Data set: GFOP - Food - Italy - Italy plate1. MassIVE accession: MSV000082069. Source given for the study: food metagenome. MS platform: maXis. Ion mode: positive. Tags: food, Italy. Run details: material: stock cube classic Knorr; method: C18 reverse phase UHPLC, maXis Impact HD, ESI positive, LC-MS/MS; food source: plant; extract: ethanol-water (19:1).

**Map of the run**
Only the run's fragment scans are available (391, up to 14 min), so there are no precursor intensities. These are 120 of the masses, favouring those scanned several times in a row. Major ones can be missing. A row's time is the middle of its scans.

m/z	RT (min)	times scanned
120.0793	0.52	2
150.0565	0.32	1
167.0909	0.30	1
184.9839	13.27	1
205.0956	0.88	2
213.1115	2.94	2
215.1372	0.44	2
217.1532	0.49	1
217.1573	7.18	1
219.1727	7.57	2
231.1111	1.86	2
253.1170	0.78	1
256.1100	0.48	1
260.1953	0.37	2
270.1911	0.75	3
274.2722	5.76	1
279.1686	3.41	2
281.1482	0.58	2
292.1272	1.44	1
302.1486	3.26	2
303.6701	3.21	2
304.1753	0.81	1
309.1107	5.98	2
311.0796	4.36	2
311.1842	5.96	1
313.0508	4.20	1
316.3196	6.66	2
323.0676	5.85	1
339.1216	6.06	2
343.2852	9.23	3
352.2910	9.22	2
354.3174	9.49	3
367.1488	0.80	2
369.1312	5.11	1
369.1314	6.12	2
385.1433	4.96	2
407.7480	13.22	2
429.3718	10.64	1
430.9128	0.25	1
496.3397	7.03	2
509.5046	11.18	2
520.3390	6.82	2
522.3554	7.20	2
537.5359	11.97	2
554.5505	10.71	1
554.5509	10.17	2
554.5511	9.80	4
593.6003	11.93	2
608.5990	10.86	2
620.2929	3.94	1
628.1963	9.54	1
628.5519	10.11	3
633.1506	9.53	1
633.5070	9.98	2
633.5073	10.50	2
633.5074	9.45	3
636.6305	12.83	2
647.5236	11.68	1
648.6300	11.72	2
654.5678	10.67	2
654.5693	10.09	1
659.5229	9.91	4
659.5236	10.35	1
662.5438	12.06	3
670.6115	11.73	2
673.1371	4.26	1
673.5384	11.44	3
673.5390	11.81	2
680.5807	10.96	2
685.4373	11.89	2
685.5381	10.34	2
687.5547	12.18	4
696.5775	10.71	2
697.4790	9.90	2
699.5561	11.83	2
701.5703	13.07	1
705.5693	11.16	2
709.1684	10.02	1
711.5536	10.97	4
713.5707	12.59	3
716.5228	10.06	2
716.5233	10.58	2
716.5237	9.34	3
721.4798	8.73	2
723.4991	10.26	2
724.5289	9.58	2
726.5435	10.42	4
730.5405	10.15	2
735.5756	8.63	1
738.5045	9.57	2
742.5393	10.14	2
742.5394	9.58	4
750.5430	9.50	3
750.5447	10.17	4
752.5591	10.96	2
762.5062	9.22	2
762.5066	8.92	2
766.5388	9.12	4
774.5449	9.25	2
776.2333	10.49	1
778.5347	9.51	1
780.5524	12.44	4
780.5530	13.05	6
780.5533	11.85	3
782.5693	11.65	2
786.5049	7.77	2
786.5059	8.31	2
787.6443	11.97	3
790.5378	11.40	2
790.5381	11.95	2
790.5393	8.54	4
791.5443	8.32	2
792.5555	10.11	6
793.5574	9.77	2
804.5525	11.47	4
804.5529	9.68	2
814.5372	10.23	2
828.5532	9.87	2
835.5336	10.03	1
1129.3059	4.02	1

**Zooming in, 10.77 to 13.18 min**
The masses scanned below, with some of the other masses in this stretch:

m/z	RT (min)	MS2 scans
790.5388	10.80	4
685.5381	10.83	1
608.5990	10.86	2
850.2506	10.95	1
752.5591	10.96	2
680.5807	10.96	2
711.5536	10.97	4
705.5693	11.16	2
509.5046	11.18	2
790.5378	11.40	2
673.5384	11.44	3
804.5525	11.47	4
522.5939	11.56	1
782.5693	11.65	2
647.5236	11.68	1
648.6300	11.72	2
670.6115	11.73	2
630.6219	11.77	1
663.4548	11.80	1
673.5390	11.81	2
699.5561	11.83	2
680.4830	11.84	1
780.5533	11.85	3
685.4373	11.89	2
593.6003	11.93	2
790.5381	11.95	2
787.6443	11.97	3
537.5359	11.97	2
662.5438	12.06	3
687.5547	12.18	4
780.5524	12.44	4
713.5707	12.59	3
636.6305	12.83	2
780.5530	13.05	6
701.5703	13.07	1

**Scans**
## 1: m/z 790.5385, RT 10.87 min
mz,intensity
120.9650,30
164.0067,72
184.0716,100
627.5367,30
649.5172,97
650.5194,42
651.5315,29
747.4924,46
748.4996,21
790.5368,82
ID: Best ion formula, uncertain: C45H77NO8P+. (p = 0.71).
Fragment ions:
- m/z 790.5368 C45H77NO8P+ (precursor)
- m/z 747.4924 C43H72O8P+ loss of C2H5N
- m/z 651.5315 C43H71O4+
- m/z 649.5172 C43H69O4+
- m/z 184.0716 C5H15NO4P+

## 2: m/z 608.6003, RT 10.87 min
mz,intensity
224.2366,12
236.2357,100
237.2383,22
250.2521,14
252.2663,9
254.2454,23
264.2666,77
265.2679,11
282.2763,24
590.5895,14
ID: Tentatively the lipid Cer 39:1;O2 (C39H77NO3, [M+H]+). (p = 0.58).
Fragment ions:
- m/z 282.2763 C18H36NO+
- m/z 264.2666 C18H34N+
- m/z 254.2454 C16H32NO+
- m/z 252.2663 C17H34N+
- m/z 250.2521 C17H32N+
- m/z 236.2357 C16H30N+
- m/z 224.2366 C15H30N+

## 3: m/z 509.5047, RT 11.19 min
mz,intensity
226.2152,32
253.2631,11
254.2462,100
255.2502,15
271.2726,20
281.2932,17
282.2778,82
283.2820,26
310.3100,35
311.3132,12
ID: Tentatively N-[2-(tetradecanoylamino)ethyl]hexadecanamide, CCCCCCCCCCCCCCCC(=O)NCCNC(=O)CCCCCCCCCCCCC or a related isomer (C32H64N2O2, [M+H]+). (p = 0.50).
Fragment ions:
- m/z 310.3100 C20H40NO+
- m/z 282.2778 C18H36NO+
- m/z 281.2932 C18H37N2+
- m/z 271.2726 C16H35N2O+
- m/z 254.2462 C16H32NO+
- m/z 253.2631 C16H33N2+
- m/z 226.2152 C14H28NO+

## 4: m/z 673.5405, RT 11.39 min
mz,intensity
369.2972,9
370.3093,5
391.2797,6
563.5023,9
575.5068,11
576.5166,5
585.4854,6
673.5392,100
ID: Best ion formula, uncertain: C40H74NaO6+.
Fragment ions:
- m/z 563.5023 C36H67O4+

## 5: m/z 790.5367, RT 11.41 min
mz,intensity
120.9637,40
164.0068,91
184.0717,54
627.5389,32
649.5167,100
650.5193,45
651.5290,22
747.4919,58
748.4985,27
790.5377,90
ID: Composition C43H78NNaO8P+; not identified further. (p = 0.92).
Fragment ions:
- m/z 747.4919 C41H73NaO8P+ loss of C2H5N
- m/z 627.5389 C38H76O4P+
- m/z 164.0068 C2H8NNaO4P+

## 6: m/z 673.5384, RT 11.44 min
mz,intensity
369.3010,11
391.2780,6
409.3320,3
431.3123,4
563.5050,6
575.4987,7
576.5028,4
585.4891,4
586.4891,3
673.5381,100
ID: Composition C40H74NaO6+; not identified further. (p = 1.00). Class: Glycerolipids.
Fragment ions:
- m/z 673.5381 C40H74NaO6+ (precursor)
- m/z 563.5050 C38H68NaO+
- m/z 431.3123 C25H44NaO4+
- m/z 409.3320 C25H45O4+

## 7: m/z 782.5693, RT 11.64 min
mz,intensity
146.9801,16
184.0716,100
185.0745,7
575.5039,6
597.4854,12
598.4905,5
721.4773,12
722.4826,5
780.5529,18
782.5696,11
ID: Best ion formula, uncertain: C44H81NO8P+. (p = 0.70).
Fragment ions:
- m/z 782.5696 C44H81NO8P+ (precursor)
- m/z 184.0716 C5H15NO4P+

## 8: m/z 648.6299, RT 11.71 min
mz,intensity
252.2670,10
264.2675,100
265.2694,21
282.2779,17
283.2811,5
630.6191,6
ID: Tentatively the lipid Cer 42:2;O2 (C42H81NO3, [M+H]+). (p = 0.61).
Fragment ions:
- m/z 630.6191 C42H80NO2+ loss of H2O
- m/z 282.2779 C18H36NO+
- m/z 264.2675 C18H34N+
- m/z 252.2670 C17H34N+

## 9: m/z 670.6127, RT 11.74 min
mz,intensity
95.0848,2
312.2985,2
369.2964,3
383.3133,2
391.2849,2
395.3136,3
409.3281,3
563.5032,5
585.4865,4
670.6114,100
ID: Appears at about the same time as scan 8, and the two masses fit one molecule, C42H81NO3, as [M+H]+ there and [M+Na]+ here. So this ion is probably C42H81NNaO3+.

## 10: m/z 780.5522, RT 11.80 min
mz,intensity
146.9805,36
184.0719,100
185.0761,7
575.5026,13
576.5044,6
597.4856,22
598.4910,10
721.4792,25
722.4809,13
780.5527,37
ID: Best ion formula, uncertain: C42H80NNaO8P+. (p = 0.62). Class: Glycerophospholipids.
Fragment ions:
- m/z 780.5527 C42H80NNaO8P+ (precursor)
- m/z 721.4792 C39H71NaO8P+ loss of C3H9N
- m/z 575.5026 C37H67O4+
- m/z 146.9805 C2H5NaO4P+

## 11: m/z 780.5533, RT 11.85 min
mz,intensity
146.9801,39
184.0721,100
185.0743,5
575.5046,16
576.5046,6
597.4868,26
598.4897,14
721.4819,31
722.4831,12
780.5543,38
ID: Best ion formula, uncertain: C42H80NNaO8P+. (p = 0.62). Class: Glycerophospholipids.
Fragment ions:
- m/z 146.9801 C2H5NaO4P+

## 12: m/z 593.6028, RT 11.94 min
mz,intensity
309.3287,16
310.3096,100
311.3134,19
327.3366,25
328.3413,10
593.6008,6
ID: [M+H]+ of C38H76N2O2; probably CCCCCCCCCCCCCCCCCC(=O)NCCNC(=O)CCCCCCCCCCCCCCCCC or a near isomer. (p = 0.75).
Fragment ions:
- m/z 327.3366 C20H43N2O+
- m/z 310.3096 C20H40NO+

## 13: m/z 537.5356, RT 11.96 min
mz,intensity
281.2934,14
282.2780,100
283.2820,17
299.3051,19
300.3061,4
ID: Tentatively N-[2-(hexadecanoylamino)ethyl]hexadecanamide, CCCCCCCCCCCCCCCC(=O)NCCNC(=O)CCCCCCCCCCCCCCC or a related isomer (C34H68N2O2, [M+H]+). (p = 0.68).
Fragment ions:
- m/z 299.3051 C18H39N2O+
- m/z 282.2780 C18H36NO+
- m/z 281.2934 C18H37N2+

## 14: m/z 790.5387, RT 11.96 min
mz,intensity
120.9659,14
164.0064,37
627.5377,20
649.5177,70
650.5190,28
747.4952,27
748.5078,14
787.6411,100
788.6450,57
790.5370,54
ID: Best ion formula, uncertain: C43H78NNaO8P+.

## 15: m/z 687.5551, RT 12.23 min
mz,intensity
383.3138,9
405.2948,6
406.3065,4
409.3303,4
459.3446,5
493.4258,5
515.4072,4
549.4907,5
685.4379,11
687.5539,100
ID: Composition C41H76NaO6+; not identified further. (p = 0.99).
Fragment ions:
- m/z 687.5539 C41H76NaO6+ (precursor)
- m/z 549.4907 C37H66NaO+
- m/z 515.4072 C31H56NaO4+
- m/z 493.4258 C31H57O4+
- m/z 459.3446 C27H48NaO4+
- m/z 409.3303 C25H45O4+

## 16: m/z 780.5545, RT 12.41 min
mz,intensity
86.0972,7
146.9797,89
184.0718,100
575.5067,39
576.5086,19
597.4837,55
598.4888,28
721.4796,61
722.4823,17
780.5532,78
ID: Tentatively the lipid PC 36:5 (C44H78NO8P, [M+H]+). (p = 0.58).
Fragment ions:
- m/z 780.5532 C44H79NO8P+ (precursor)
- m/z 721.4796 C41H70O8P+ loss of C3H9N
- m/z 86.0972 C5H12N+

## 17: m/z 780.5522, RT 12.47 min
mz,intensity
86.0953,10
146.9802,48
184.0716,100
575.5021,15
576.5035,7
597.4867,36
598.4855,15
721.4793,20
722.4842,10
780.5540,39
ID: Best ion formula, uncertain: C42H80NNaO8P+. (p = 0.62).
Fragment ions:
- m/z 575.5021 C37H67O4+
- m/z 146.9802 C2H5NaO4P+
- m/z 86.0953 C5H12N+

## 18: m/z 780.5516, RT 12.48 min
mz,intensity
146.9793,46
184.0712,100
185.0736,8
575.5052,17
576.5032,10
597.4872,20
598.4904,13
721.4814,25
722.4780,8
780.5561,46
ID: Best ion formula, uncertain: C42H80NNaO8P+. (p = 0.62).
Fragment ions:
- m/z 146.9793 C2H5NaO4P+

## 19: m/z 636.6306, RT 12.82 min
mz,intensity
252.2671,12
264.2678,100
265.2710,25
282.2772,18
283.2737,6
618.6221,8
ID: Tentatively the lipid Cer 41:1;O2 (C41H81NO3, [M+H]+). A better scan would help confirm this. (p = 0.67).
Fragment ions:
- m/z 282.2772 C18H36NO+
- m/z 264.2678 C18H34N+
- m/z 252.2671 C17H34N+

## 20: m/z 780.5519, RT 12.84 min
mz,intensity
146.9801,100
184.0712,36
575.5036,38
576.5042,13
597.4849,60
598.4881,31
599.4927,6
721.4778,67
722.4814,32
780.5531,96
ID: C42H80NNaO8P+; most likely C42H80NO8P as [M+Na]+. No structure assigned. (p = 0.74).
Fragment ions:
- m/z 721.4778 C39H71NaO8P+ loss of C3H9N
- m/z 146.9801 C2H5NaO4P+

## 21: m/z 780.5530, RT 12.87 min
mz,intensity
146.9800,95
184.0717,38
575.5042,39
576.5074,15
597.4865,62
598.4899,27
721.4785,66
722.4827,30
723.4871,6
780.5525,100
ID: C42H80NNaO8P+; most likely C42H80NO8P as [M+Na]+. No structure assigned. (p = 0.74).
Fragment ions:
- m/z 780.5525 C42H80NNaO8P+ (precursor)
- m/z 721.4785 C39H71NaO8P+ loss of C3H9N
- m/z 146.9800 C2H5NaO4P+

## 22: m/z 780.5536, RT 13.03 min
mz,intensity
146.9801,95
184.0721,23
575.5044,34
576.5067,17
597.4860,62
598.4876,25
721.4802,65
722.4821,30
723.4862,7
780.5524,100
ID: C42H80NNaO8P+; most likely C42H80NO8P as [M+Na]+. No structure assigned. (p = 0.74).
Fragment ions:
- m/z 780.5524 C42H80NNaO8P+ (precursor)
- m/z 146.9801 C2H5NaO4P+

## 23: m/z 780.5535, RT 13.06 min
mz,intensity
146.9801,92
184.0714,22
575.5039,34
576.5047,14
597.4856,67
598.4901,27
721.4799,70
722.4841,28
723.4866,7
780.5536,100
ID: C42H80NNaO8P+; most likely C42H80NO8P as [M+Na]+. No structure assigned. (p = 0.74). Class: Glycerophospholipids.
Fragment ions:
- m/z 146.9801 C2H5NaO4P+

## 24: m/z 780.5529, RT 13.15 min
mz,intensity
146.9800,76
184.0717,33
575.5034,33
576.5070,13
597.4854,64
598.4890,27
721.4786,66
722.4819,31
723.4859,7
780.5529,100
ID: Best ion formula, uncertain: C44H79NO8P+. (p = 0.58).
Fragment ions:
- m/z 780.5529 C44H79NO8P+ (precursor)
- m/z 721.4786 C41H70O8P+ loss of C3H9N
- m/z 575.5034 C37H67O4+

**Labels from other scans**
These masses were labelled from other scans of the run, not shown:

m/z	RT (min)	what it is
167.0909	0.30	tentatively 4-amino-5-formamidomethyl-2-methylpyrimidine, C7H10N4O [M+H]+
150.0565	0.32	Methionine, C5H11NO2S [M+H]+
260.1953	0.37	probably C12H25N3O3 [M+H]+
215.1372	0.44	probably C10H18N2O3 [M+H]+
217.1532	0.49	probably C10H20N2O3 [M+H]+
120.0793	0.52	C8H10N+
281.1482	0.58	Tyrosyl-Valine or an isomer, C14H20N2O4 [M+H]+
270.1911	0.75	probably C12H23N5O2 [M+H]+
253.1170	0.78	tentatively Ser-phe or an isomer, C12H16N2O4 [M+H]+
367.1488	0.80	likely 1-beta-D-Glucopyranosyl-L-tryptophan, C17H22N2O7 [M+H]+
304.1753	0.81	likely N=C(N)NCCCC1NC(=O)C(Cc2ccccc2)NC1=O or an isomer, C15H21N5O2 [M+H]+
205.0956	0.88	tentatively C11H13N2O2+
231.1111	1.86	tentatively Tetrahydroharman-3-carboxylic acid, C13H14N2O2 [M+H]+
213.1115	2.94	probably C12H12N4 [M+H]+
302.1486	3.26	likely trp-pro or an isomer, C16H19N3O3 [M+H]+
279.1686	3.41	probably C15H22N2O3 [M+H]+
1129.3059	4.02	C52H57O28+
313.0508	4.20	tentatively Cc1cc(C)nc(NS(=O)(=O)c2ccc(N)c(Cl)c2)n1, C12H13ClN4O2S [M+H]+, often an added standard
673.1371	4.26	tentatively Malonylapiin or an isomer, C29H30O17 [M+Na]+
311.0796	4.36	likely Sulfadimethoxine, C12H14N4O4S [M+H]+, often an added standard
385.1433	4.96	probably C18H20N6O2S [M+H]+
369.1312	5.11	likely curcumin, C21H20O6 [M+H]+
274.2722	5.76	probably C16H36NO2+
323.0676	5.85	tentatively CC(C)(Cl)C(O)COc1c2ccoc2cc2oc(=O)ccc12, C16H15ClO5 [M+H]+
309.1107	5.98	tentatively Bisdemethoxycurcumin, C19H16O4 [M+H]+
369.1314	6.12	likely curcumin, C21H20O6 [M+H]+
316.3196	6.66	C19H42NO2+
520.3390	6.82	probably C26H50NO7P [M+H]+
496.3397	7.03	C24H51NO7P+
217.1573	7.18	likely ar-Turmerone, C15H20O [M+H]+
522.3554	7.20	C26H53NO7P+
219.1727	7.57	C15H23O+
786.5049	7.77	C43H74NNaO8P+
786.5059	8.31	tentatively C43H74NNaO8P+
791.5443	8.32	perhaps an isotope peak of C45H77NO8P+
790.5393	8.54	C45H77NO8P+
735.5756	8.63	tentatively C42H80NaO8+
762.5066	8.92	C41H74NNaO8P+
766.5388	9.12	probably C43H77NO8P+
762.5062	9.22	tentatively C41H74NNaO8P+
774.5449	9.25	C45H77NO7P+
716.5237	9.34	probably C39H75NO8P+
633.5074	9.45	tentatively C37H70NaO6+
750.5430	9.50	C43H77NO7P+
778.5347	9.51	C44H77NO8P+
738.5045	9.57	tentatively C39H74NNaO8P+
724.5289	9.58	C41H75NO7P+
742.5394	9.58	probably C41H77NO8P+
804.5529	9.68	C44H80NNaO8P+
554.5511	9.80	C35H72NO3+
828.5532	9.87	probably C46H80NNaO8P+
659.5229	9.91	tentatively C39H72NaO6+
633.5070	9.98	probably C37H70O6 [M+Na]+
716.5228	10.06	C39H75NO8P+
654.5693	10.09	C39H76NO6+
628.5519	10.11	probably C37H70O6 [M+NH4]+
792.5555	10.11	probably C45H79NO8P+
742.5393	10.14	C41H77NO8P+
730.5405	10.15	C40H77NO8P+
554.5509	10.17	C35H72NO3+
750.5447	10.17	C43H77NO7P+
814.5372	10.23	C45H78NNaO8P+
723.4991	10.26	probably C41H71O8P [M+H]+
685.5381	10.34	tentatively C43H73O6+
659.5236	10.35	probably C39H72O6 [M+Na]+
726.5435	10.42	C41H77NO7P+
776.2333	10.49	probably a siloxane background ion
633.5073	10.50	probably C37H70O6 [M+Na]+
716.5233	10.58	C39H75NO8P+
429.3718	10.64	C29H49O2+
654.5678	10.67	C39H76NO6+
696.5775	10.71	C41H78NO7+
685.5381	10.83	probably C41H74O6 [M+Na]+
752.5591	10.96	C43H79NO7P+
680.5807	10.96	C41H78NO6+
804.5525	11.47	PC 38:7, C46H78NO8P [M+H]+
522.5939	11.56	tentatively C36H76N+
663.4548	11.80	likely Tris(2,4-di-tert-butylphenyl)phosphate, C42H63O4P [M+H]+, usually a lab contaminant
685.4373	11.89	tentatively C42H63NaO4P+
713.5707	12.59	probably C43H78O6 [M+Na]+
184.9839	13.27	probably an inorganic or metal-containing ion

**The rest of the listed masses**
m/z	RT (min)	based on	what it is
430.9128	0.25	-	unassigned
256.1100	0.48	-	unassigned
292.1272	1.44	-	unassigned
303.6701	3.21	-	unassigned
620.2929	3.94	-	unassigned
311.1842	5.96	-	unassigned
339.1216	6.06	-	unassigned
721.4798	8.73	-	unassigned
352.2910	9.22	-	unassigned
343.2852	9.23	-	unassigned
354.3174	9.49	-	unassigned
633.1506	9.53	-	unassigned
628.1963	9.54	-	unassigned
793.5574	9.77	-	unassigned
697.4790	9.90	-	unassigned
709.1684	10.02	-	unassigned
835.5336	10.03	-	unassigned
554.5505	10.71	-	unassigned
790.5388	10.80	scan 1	tentatively C45H77NO8P+
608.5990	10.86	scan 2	tentatively Cer 39:1;O2, C39H77NO3 [M+H]+
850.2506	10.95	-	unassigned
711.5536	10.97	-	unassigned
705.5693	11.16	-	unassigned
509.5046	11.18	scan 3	tentatively N-[2-(tetradecanoylamino)ethyl]hexadecanamide or an isomer, C32H64N2O2 [M+H]+, usually a lab contaminant
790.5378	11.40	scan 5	C43H78NNaO8P+
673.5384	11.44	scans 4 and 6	tentatively C40H74NaO6+
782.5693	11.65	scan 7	tentatively C44H81NO8P+
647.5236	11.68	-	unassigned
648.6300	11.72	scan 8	tentatively Cer 42:2;O2, C42H81NO3 [M+H]+
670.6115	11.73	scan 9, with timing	probably [M+Na]+ of the molecule that gives 648.6300 (tentatively Cer 42:2;O2)
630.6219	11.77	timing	probably [M+H-H2O]+ of the molecule that gives 648.6300 (tentatively Cer 42:2;O2)
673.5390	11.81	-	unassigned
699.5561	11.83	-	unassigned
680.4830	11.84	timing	probably [M+NH4]+ of the molecule that gives 663.4548 (likely Tris(2,4-di-tert-butylphenyl)phosphate), usually a lab contaminant
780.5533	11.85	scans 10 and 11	tentatively C42H80NNaO8P+
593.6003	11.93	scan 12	likely CCCCCCCCCCCCCCCCCC(=O)NCCNC(=O)CCCCCCCCCCCCCCCCC or an isomer, C38H76N2O2 [M+H]+, usually a lab contaminant
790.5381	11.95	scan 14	tentatively C43H78NNaO8P+
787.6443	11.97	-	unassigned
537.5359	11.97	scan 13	tentatively N-[2-(hexadecanoylamino)ethyl]hexadecanamide or an isomer, C34H68N2O2 [M+H]+, usually a lab contaminant
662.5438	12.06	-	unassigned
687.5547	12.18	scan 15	C41H76NaO6+
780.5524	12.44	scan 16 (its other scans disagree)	tentatively PC 36:5, C44H78NO8P [M+H]+
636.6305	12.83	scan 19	tentatively Cer 41:1;O2, C41H81NO3 [M+H]+
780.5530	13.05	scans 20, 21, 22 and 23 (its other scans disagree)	probably C42H80NO8P [M+Na]+
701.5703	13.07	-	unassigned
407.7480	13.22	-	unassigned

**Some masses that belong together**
- At 11.72 min, 3 masses probably come from one molecule, tentatively Cer 42:2;O2 (C42H81NO3): 648.6300 [M+H]+, 670.6115 [M+Na]+ and 630.6219 [M+H-H2O]+.
- At 11.80 min, 2 masses probably come from one molecule, likely Tris(2,4-di-tert-butylphenyl)phosphate (C42H63O4P), usually a lab contaminant: 663.4548 [M+H]+ and 680.4830 [M+NH4]+.